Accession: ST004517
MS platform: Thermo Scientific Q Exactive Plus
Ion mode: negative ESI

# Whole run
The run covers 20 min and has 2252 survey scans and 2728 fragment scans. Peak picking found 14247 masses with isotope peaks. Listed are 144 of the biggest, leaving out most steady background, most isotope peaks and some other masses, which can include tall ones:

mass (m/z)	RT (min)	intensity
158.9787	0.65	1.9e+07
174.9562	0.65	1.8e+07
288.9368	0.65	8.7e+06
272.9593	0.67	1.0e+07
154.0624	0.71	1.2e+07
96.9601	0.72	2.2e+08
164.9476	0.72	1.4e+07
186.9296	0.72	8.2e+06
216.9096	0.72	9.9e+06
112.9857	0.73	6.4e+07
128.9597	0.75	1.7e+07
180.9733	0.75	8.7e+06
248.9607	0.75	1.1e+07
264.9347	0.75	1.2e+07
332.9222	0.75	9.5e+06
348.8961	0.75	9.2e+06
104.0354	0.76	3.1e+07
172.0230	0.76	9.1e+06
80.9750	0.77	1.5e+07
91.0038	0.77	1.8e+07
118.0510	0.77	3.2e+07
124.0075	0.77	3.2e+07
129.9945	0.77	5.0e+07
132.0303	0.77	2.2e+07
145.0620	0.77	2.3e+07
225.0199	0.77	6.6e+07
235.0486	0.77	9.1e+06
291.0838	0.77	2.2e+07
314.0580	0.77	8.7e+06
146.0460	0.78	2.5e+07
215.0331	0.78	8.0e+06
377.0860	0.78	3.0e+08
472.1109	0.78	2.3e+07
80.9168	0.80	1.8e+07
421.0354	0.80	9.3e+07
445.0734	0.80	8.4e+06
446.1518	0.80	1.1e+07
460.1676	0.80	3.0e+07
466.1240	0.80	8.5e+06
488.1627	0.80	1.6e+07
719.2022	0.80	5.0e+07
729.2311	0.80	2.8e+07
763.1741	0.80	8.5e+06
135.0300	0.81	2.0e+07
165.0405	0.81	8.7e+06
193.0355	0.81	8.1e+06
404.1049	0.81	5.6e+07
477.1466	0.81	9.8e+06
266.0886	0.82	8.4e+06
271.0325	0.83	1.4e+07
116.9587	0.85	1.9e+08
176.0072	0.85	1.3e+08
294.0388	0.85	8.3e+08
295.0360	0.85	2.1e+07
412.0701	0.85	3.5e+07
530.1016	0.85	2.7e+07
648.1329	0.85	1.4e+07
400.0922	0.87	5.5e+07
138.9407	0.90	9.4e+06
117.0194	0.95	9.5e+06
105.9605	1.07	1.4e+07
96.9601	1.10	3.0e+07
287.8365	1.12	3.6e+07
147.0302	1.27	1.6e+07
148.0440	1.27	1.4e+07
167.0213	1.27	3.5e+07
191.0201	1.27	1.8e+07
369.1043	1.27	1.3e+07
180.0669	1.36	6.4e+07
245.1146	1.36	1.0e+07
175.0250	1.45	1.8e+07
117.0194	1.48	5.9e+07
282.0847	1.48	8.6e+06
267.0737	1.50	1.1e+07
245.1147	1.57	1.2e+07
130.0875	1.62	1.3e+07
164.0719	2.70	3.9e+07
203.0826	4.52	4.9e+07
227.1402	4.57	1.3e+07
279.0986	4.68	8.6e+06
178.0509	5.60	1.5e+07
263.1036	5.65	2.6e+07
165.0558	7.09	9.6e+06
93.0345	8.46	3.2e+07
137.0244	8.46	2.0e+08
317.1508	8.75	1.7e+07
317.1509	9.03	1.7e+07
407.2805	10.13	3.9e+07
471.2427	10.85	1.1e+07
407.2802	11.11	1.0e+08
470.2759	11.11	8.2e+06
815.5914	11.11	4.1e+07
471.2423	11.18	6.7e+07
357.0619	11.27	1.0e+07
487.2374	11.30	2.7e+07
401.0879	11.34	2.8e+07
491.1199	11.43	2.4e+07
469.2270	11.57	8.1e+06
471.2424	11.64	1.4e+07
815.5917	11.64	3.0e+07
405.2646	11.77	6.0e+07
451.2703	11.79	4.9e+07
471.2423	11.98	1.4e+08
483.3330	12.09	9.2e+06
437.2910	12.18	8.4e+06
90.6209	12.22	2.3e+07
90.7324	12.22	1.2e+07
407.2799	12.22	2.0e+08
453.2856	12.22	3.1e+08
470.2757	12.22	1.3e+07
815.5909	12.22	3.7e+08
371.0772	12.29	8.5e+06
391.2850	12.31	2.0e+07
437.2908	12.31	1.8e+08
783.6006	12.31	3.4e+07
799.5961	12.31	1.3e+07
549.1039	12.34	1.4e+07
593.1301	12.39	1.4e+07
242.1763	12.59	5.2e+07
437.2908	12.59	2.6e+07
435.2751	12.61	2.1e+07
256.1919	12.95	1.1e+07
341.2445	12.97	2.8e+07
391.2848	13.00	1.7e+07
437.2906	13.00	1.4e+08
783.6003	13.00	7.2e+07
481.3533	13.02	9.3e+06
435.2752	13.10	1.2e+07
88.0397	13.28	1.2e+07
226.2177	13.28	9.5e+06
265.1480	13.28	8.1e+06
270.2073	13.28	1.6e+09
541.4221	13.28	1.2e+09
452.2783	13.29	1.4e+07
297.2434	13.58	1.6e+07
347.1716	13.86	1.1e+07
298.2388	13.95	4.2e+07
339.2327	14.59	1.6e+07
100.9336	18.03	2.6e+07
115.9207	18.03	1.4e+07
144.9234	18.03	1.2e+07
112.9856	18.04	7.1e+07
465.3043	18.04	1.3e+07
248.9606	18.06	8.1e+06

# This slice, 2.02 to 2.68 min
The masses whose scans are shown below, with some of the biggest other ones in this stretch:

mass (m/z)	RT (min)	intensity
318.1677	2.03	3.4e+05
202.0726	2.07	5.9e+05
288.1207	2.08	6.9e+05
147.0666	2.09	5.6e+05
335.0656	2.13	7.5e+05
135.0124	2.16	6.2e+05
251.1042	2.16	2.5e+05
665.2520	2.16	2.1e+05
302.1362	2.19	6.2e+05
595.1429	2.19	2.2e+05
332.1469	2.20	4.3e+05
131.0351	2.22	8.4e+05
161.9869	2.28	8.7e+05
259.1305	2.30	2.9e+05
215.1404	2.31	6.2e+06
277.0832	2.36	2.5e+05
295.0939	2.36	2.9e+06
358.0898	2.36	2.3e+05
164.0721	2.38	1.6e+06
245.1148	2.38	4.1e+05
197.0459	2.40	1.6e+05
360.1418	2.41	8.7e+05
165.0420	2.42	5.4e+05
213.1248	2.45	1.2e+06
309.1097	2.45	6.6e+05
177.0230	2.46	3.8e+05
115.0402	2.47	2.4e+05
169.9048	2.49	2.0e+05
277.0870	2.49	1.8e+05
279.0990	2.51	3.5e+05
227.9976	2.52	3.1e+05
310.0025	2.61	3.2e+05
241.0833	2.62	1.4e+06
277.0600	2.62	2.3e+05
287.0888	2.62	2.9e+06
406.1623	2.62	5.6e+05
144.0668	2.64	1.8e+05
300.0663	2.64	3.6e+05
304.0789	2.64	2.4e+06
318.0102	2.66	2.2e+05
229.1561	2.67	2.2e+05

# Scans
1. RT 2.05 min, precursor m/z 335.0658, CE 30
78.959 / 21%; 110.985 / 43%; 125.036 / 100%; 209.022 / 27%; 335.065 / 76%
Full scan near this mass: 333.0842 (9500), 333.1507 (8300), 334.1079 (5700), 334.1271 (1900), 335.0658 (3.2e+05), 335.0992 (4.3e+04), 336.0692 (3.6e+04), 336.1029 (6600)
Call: Ion formula C11H16N2O8P-; adduct and structure open. Estimated probability 1.00.
Peaks: 78.959 O3P- | 110.985 CH4O4P- | 125.036 C5H5N2O2- | 209.022 C6H10O6P- loss of C5H6N2O2 | 335.065 C11H16N2O8P- precursor

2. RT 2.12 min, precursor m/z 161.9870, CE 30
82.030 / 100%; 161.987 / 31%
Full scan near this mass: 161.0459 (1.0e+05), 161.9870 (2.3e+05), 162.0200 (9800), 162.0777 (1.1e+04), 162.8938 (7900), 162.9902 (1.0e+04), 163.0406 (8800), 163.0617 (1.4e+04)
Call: Likely Acesulfame, CC1=CC(=O)NS(=O)(=O)O1 (C4H5NO4S, [M-H]-). Estimated probability 0.90.
Peaks: 82.030 C4H4NO- loss of SO3 | 161.987 C4H4NO4S- precursor
Structure candidates for C4H5NO4S [M-H]-, most likely first: Acesulfame, CC1=CC(=O)NS(=O)(=O)O1: 0.90 | 6-methylidene-2,2-dioxo-3H-oxathiazin-4-ol, C=C1C=C(O)NS(=O)(=O)O1: 0.05 | not listed: 0.05

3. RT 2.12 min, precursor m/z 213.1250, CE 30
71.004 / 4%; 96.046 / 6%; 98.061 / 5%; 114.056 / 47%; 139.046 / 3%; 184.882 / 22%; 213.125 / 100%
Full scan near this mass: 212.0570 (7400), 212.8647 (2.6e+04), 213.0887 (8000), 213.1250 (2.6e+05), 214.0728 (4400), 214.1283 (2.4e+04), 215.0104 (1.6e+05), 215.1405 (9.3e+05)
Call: Ion formula C10H17N2O3-; adduct and structure open. Estimated probability 0.91. Likely class: Carboxylic acids and derivatives.
Peaks: 96.046 C5H6NO- loss of C5H11NO2 | 98.061 C5H8NO- loss of C5H9NO2 | 114.056 C5H8NO2- loss of C5H9NO | 213.125 C10H17N2O3- precursor

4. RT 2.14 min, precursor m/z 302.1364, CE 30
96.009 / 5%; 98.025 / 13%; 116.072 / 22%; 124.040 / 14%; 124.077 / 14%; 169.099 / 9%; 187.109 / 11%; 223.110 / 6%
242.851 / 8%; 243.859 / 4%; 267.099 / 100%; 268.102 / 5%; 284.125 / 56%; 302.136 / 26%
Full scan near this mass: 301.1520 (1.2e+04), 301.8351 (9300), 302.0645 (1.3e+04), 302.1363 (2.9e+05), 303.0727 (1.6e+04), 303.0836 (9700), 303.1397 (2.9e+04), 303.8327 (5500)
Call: Tentatively Asp-Ala-Val, CC(NC(=O)C(N)CC(=O)O)C(=O)NC(C(=O)O)C(C)C or a related isomer (C12H21N3O6, [M-H]-). Estimated probability 0.52. Likely class: Polypeptides.
Peaks: 96.009 C4H2NO2- | 98.025 C4H4NO2- | 116.072 C5H10NO2- loss of C7H10N2O4 | 124.040 C6H6NO2- loss of C6H14N2O4 | 124.077 C7H10NO- loss of C5H10N2O5 | 169.099 C8H13N2O2- loss of C4H7NO4 | 187.109 C8H15N2O3- loss of C4H5NO3 | 267.099 C12H15N2O5- loss of H2O + NH3 | 284.125 C12H18N3O5- loss of H2O | 302.136 C12H20N3O6- precursor
Structure candidates for C12H21N3O6 [M-H]-, most likely first: Asp-Ala-Val, CC(NC(=O)C(N)CC(=O)O)C(=O)NC(C(=O)O)C(C)C: 0.31 | Asp-Val-Ala, CC(NC(=O)C(NC(=O)C(N)CC(=O)O)C(C)C)C(=O)O: 0.04 | not listed: 0.65

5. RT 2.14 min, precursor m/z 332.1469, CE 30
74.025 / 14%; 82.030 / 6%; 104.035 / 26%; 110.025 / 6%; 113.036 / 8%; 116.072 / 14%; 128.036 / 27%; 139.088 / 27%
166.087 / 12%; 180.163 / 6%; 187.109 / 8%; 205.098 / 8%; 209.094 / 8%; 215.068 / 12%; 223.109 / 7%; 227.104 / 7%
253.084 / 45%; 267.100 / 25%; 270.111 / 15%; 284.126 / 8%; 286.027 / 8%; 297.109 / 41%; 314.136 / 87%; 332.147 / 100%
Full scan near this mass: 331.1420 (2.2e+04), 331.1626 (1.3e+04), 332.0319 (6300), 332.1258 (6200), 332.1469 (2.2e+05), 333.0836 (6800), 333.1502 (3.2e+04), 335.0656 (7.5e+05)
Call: Likely formula C13H23N3O7 ([M-H]-, ion C13H22N3O7-). Estimated probability 0.99. Likely class: Polypeptides.
Peaks: 74.025 C2H4NO2- | 82.030 C4H4NO- | 104.035 C3H6NO3- | 110.025 C5H4NO2- | 113.036 C4H5N2O2- | 116.072 C5H10NO2- | 128.036 C5H6NO3- | 139.088 C7H11N2O- loss of C6H11NO6 | 166.087 C9H12NO2- loss of C4H10N2O5 | 187.109 C8H15N2O3- loss of C5H7NO4 | 205.098 C11H13N2O2- | 209.094 C10H13N2O3- loss of C3H9NO4 | 215.068 C8H11N2O5- loss of C5H11NO2 | 223.109 C11H15N2O3- loss of C2H7NO4 | 227.104 C10H15N2O4- loss of C3H7NO3 | 253.084 C11H13N2O5- | 297.109 C13H17N2O6- loss of H2O + NH3 | 314.136 C13H20N3O6- loss of H2O | 332.147 C13H22N3O7- precursor

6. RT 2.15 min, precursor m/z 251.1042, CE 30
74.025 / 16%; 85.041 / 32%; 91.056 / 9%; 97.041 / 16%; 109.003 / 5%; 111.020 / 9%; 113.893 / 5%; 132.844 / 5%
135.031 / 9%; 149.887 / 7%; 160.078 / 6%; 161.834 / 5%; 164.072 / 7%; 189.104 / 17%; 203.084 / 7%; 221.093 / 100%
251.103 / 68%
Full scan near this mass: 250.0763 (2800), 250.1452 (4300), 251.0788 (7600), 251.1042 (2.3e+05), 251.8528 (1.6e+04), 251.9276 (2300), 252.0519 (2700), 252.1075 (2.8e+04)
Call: [M-H]- of C12H16N2O4; probably H-Phe-Ser-OH, NC(Cc1ccccc1)C(=O)NC(CO)C(=O)O or a near isomer. Estimated probability 0.76. Likely class: Carboxylic acids and derivatives.
Peaks: 74.025 C2H4NO2- loss of C10H11NO2 | 85.041 C3H5N2O- loss of C9H10O3 | 91.056 C7H7- loss of C5H8N2O4 | 97.041 C4H5N2O- loss of C8H10O3 | 111.020 C4H3N2O2- loss of C8H12O2 | 160.078 C10H10NO- loss of C2H5NO3 | 164.072 C9H10NO2- loss of C3H5NO2 | 189.104 C11H13N2O- loss of CH2O3 | 221.093 C11H13N2O3- loss of CH2O | 251.103 C12H15N2O4- precursor

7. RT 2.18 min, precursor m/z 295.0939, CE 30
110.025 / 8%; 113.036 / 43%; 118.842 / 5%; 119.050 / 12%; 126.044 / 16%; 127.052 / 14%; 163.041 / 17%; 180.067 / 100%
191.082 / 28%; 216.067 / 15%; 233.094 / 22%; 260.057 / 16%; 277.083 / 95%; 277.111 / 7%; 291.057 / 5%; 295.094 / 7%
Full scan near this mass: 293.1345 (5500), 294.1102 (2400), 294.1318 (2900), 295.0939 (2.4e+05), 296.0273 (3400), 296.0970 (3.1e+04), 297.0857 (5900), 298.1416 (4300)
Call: [M-H]- of C13H16N2O6; probably Aspartyltyrosine, NC(CC(=O)O)C(=O)NC(Cc1ccc(O)cc1)C(=O)O or a near isomer. Estimated probability 0.74. Likely class: Carboxylic acids and derivatives.
Peaks: 110.025 C5H4NO2- loss of C8H11NO4 | 113.036 C4H5N2O2- loss of C9H10O4 | 119.050 C8H7O- loss of C5H8N2O5 | 126.044 C5H6N2O2-• | 127.052 C5H7N2O2- loss of C8H8O4 | 163.041 C9H7O3- loss of C4H8N2O3 | 180.067 C9H10NO3- loss of C4H5NO3 | 191.082 C10H11N2O2- loss of C3H4O4 | 216.067 C12H10NO3- loss of CH5NO3 | 233.094 C12H13N2O3- loss of CH2O3 | 260.057 C13H10NO5- loss of H2O + NH3 | 277.083 C13H13N2O5- loss of H2O | 295.094 C13H15N2O6- precursor

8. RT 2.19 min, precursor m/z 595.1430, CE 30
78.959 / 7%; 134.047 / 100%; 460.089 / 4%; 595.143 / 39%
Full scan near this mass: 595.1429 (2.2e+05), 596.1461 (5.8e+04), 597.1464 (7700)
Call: Tentatively Nc1ncnc2c1ncn2C1OC(COP(=O)(O)OC2C(CO)OC(n3cnc4c(N)ncnc43)C2O)C(O)C1O or a related isomer (C20H25N10O10P, [M-H]-). Estimated probability 0.53. Likely class: Purine nucleotides.
Peaks: 78.959 O3P- | 134.047 C5H4N5- | 595.143 C20H24N10O10P- precursor
Structure candidates for C20H25N10O10P [M-H]-, most likely first: Nc1ncnc2c1ncn2C1OC(COP(=O)(O)OC2C(CO)OC(n3cnc4c(N)ncnc43)C2O)C(O)C1O: 0.41 | Nc1ncnc2c1ncn2C1OC(COP(=O)(O)OCC2OC(n3cnc4c(N)ncnc43)C(O)C2O)C(O)C1O: 0.09 | Nc1ncnc2c1ncn2C1OC(COP(=O)(O)OC2C(O)C(CO)OC2n2cnc3c(N)ncnc32)C(O)C1O: 0.08 | COC1OC(n2cnc3c(N)ncnc32)C(O)C1OP(=O)(O)OCC1OC(n2cnc3c(N)ncnc32)C(O)C1O: 0.06 | not listed: 0.36

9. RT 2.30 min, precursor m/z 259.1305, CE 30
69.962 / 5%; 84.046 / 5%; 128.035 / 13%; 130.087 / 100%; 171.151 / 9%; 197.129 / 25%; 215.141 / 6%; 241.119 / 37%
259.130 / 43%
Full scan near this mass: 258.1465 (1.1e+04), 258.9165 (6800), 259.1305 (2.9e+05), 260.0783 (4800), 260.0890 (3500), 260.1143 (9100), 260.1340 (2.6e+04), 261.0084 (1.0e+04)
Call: Ion formula C11H19N2O5-; adduct and structure open. Estimated probability 1.00. Likely class: Carboxylic acids and derivatives.
Peaks: 84.046 C4H6NO- loss of C7H13NO4 | 128.035 C5H6NO3- loss of C6H13NO2 | 130.087 C6H12NO2- loss of C5H7NO3 | 171.151 C9H19N2O- loss of C2O4 | 197.129 C10H17N2O2- loss of CH2O3 | 215.141 C10H19N2O3- loss of CO2 | 241.119 C11H17N2O4- loss of H2O | 259.130 C11H19N2O5- precursor

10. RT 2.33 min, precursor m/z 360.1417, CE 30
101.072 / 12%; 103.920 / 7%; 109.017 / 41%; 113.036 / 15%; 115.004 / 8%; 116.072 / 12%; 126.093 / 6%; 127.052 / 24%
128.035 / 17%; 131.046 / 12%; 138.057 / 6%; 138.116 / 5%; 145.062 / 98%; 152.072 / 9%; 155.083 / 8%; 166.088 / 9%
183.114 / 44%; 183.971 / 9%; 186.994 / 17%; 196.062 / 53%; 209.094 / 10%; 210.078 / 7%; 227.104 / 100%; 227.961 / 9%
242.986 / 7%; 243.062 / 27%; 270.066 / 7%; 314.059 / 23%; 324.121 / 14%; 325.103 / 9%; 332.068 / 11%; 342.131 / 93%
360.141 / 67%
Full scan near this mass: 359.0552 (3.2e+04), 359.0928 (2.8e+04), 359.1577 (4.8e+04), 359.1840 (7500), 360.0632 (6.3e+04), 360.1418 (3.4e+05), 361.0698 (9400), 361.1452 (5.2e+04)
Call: Likely formula C14H23N3O8 ([M-H]-, ion C14H22N3O8-). Estimated probability 0.98.
Peaks: 101.072 C4H9N2O- | 109.017 C5H3NO2-• | 113.036 C4H5N2O2- | 115.004 C4H3O4- | 116.072 C5H10NO2- | 126.093 C7H12NO- | 127.052 C5H7N2O2- | 128.035 C5H6NO3- | 131.046 C4H7N2O3- | 138.057 C7H8NO2- | 145.062 C5H9N2O3- | 152.072 C8H10NO2- | 155.083 C7H11N2O2- | 166.088 C9H12NO2- loss of C5H10N2O6 | 183.114 C9H15N2O2- loss of C5H7NO6 | 196.062 C9H10NO4- loss of C5H12N2O4 | 209.094 C10H13N2O3- loss of C4H9NO5 | 210.078 C10H12NO4- loss of C4H10N2O4 | 227.104 C10H15N2O4- loss of C4H7NO4 | 243.062 C9H11N2O6- loss of C5H11NO2 | 325.103 C14H17N2O7- loss of H2O + NH3 | 342.131 C14H20N3O7- loss of H2O | 360.141 C14H22N3O8- precursor

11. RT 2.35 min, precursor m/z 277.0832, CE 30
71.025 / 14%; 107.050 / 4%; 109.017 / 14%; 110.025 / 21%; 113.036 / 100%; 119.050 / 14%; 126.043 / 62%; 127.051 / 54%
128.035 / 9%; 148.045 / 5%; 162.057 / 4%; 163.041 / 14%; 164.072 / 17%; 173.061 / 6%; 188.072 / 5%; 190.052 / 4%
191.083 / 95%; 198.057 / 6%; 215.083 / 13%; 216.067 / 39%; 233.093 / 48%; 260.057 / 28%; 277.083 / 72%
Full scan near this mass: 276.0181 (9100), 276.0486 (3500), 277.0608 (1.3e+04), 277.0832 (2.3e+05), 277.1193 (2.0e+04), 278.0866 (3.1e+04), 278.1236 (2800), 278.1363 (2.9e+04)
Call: Elutes with scan 7, and the two masses fit one molecule, C13H16N2O6, as [M-H]- there and [M-H-H2O]- here. That would make the ion C13H13N2O5-.
Peaks: 71.025 C2H3N2O- | 107.050 C7H7O- loss of C6H6N2O4 | 109.017 C5H3NO2-• | 110.025 C5H4NO2- loss of C8H9NO3 | 113.036 C4H5N2O2- loss of C9H8O3 | 119.050 C8H7O- loss of C5H6N2O4 | 126.043 C5H6N2O2-• | 127.051 C5H7N2O2- loss of C8H6O3 | 128.035 C5H6NO3- loss of C8H7NO2 | 164.072 C9H10NO2- loss of C4H3NO3 | 173.061 C11H9O2- loss of C2H4N2O3 | 188.072 C11H10NO2- loss of C2H3NO3 | 191.083 C10H11N2O2- loss of C3H2O3 | 198.057 C12H8NO2- loss of CH5NO3 | 215.083 C12H11N2O2- loss of CH2O3 | 216.067 C12H10NO3- loss of CH3NO2 | 233.093 C12H13N2O3- loss of CO2 | 260.057 C13H10NO5- loss of NH3 | 277.083 C13H13N2O5- precursor

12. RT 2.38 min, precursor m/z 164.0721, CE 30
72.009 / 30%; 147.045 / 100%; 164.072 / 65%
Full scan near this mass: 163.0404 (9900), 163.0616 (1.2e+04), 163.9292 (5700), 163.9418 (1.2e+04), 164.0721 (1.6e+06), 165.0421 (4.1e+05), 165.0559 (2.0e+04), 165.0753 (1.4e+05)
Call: Ion formula C9H10NO2-; adduct and structure open. Estimated probability 1.00. Likely class: Carboxylic acids and derivatives.
Peaks: 72.009 C2H2NO2- loss of C7H8 | 147.045 C9H7O2- loss of NH3 | 164.072 C9H10NO2- precursor

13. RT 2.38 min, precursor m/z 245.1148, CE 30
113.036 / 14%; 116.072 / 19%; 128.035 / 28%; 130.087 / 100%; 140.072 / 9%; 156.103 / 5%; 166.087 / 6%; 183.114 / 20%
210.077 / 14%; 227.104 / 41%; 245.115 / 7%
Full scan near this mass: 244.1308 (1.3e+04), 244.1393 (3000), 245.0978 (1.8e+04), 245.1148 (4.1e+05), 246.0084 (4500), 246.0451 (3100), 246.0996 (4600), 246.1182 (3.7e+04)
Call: Likely formula C10H18N2O5 ([M-H]-, ion C10H17N2O5-). Estimated probability 0.97. Likely class: Carboxylic acids and derivatives.
Peaks: 113.036 C4H5N2O2- loss of C6H12O3 | 116.072 C5H10NO2- loss of C5H7NO3 | 128.035 C5H6NO3- loss of C5H11NO2 | 130.087 C6H12NO2- loss of C4H5NO3 | 140.072 C7H10NO2- loss of C3H7NO3 | 156.103 C8H14NO2- loss of C2H3NO3 | 166.087 C9H12NO2- loss of CH5NO3 | 183.114 C9H15N2O2- loss of CH2O3 | 210.077 C10H12NO4- loss of H2O + NH3 | 227.104 C10H15N2O4- loss of H2O | 245.115 C10H17N2O5- precursor
Structure candidates for C10H18N2O5 [M-H]-, most likely first: aspartylleucine, CC(C)CC(NC(=O)C(N)CC(=O)O)C(=O)O: 0.16 | Asp-Ile, CCC(C)C(NC(=O)C(N)CC(=O)O)C(=O)O: 0.14 | not listed: 0.70

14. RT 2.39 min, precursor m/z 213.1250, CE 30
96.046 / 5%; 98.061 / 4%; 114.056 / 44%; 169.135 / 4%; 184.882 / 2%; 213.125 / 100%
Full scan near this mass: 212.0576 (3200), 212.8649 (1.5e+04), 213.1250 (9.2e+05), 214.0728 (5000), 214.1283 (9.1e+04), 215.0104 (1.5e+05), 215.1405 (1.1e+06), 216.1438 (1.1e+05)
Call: Likely formula C10H18N2O3 ([M-H]-, ion C10H17N2O3-). Estimated probability 1.00. Likely class: Carboxylic acids and derivatives.
Peaks: 96.046 C5H6NO- loss of C5H11NO2 | 98.061 C5H8NO- loss of C5H9NO2 | 114.056 C5H8NO2- loss of C5H9NO | 169.135 C9H17N2O- loss of CO2 | 213.125 C10H17N2O3- precursor
Structure candidates for C10H18N2O3 [M-H]-, most likely first: Valylproline, CC(C)C(N)C(=O)N1CCCC1C(=O)O: 0.26 | not listed: 0.74

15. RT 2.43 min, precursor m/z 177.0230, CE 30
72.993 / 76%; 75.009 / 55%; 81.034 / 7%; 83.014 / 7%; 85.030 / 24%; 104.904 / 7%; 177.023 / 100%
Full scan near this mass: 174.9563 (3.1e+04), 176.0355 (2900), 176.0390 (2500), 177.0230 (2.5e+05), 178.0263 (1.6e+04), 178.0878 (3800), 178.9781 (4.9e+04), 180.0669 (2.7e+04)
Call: [M-H]- of C6H10O4S; best candidate, uncertain: 2,3-dihydroxy-5-methylthio-4-pentenoic acid, CSC=CC(O)C(O)C(=O)O. Estimated probability 0.55.
Peaks: 72.993 C2HO3- loss of C4H8OS | 75.009 C2H3O3- loss of C4H6OS | 81.034 C5H5O- loss of CH4O3S | 83.014 C4H3O2- loss of C2H6O2S | 85.030 C4H5O2- loss of C2H4O2S | 177.023 C6H9O4S- precursor
Structure candidates for C6H10O4S [M-H]-, most likely first: 2,3-dihydroxy-5-methylthio-4-pentenoic acid, CSC=CC(O)C(O)C(=O)O: 0.55 | 3-hydroxy-5-methylsulfanyloxolane-2-carboxylic acid, CSC1CC(O)C(C(=O)O)O1: 0.04 | not listed: 0.41

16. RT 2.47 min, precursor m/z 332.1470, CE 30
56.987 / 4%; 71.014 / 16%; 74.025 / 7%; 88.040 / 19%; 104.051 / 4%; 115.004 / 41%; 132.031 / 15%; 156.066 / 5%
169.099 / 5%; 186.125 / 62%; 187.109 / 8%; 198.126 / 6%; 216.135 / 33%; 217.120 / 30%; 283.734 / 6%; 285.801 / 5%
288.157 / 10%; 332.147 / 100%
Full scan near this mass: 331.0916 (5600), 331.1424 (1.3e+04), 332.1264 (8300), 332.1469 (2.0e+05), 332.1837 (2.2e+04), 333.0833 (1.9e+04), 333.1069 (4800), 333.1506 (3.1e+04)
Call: Likely formula C13H23N3O7 ([M-H]-, ion C13H22N3O7-). Estimated probability 0.99.
Peaks: 71.014 C3H3O2- | 74.025 C2H4NO2- | 88.040 C3H6NO2- | 104.051 C7H6N- | 115.004 C4H3O4- | 132.031 C4H6NO4- | 156.066 C7H10NO3- loss of C6H12N2O4 | 169.099 C8H13N2O2- loss of C5H9NO5 | 186.125 C8H16N3O2- loss of C5H6O5 | 187.109 C8H15N2O3- loss of C5H7NO4 | 216.135 C9H18N3O3- loss of C4H4O4 | 217.120 C9H17N2O4- loss of C4H5NO3 | 288.157 C12H22N3O5- loss of CO2 | 332.147 C13H22N3O7- precursor

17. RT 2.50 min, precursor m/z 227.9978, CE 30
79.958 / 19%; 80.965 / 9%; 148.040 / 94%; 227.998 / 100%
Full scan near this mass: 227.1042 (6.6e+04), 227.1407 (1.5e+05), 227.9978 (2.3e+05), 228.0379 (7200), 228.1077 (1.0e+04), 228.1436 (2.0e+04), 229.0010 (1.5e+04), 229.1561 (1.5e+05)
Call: Likely formula C8H7NO5S ([M-H]-, ion C8H6NO5S-). Estimated probability 0.99.
Peaks: 80.965 HO3S- loss of C8H5NO2 | 148.040 C8H6NO2- loss of SO3 | 227.998 C8H6NO5S- precursor
Structure candidates for C8H7NO5S [M-H]-, most likely first: (2-oxo-1,3-dihydroindol-5-yl) hydrogen sulfate, O=C1Cc2cc(OS(=O)(=O)O)ccc2N1: 0.24 | (5-hydroxy-1H-indol-6-yl) hydrogen sulfate, O=S(=O)(O)Oc1cc2[nH]ccc2cc1O: 0.06 | 5,6-dihydroxyindole-1-sulfonic acid, O=S(=O)(O)n1ccc2cc(O)c(O)cc21: 0.05 | not listed: 0.65

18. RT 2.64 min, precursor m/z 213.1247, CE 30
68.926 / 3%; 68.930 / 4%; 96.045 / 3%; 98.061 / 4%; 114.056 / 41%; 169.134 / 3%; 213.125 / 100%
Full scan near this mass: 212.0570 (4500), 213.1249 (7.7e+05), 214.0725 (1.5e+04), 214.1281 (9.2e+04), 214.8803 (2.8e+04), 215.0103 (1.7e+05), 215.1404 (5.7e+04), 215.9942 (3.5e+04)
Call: Ion formula C10H17N2O3-; adduct and structure open. Estimated probability 1.00.
Peaks: 96.045 C5H6NO- loss of C5H11NO2 | 98.061 C5H8NO- loss of C5H9NO2 | 114.056 C5H8NO2- loss of C5H9NO | 169.134 C9H17N2O- loss of CO2 | 213.125 C10H17N2O3- precursor

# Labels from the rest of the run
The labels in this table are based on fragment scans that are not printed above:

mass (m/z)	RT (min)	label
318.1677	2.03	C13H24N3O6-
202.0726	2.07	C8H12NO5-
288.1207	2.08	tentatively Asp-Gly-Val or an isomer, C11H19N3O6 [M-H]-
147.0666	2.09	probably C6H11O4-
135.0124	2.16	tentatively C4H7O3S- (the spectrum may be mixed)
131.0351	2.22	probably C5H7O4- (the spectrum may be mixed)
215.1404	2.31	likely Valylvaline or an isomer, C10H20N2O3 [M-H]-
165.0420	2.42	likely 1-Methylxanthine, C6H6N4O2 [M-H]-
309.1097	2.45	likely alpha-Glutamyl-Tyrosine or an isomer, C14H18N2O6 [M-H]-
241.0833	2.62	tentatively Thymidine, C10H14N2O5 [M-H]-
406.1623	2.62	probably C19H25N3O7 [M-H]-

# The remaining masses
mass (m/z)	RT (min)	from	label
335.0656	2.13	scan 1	C11H16N2O8P-
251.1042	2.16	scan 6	likely H-Phe-Ser-OH or an isomer, C12H16N2O4 [M-H]-
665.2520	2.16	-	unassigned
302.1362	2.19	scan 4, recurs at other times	tentatively Asp-Ala-Val or an isomer, C12H21N3O6 [M-H]- (perhaps background, or a peak's tail)
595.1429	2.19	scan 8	tentatively Nc1ncnc2c1ncn2C1OC(COP(=O)(O)OC2C(CO)OC(n3cnc4c(N)ncnc43)C2O)C(O)C1O or an isomer, C20H25N10O10P [M-H]-
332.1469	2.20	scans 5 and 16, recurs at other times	probably C13H23N3O7 [M-H]- (perhaps background, or a peak's tail)
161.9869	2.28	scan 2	likely Acesulfame, C4H5NO4S [M-H]-
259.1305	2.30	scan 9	C11H19N2O5-
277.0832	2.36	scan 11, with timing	probably [M-H-H2O]- of the molecule that gives 295.0939 (likely Aspartyltyrosine or an isomer)
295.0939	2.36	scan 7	likely Aspartyltyrosine or an isomer, C13H16N2O6 [M-H]-
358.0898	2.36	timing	probably [M+NO3]- of the molecule that gives 295.0939 (likely Aspartyltyrosine or an isomer)
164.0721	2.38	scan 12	C9H10NO2-
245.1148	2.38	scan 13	probably C10H18N2O5 [M-H]-
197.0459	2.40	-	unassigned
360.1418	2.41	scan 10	probably C14H23N3O8 [M-H]-
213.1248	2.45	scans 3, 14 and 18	probably C10H18N2O3 [M-H]-
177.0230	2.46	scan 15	tentatively 2,3-dihydroxy-5-methylthio-4-pentenoic acid, C6H10O4S [M-H]-
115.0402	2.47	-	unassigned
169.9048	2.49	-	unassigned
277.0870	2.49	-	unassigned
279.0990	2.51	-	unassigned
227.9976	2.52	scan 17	probably C8H7NO5S [M-H]-
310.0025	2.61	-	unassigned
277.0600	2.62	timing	probably [M+Cl]- of the molecule that gives 241.0833 (tentatively Thymidine)
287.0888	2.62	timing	probably [M+HCOO]- of the molecule that gives 241.0833 (tentatively Thymidine)
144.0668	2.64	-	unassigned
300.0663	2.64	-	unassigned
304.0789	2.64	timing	probably [M+NO3]- of the molecule that gives 241.0833 (tentatively Thymidine)
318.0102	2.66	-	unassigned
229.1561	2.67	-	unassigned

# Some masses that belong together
- At 2.36 min, 3 masses probably come from one molecule, likely Aspartyltyrosine or an isomer (C13H16N2O6): 295.0939 [M-H]-, 358.0898 [M+NO3]- and 277.0832 [M-H-H2O]-.
- At 2.62 min, 4 masses probably come from one molecule, tentatively Thymidine (C10H14N2O5): 241.0833 [M-H]-, 287.0888 [M+HCOO]-, 277.0600 [M+Cl]- and 304.0789 [M+NO3]-.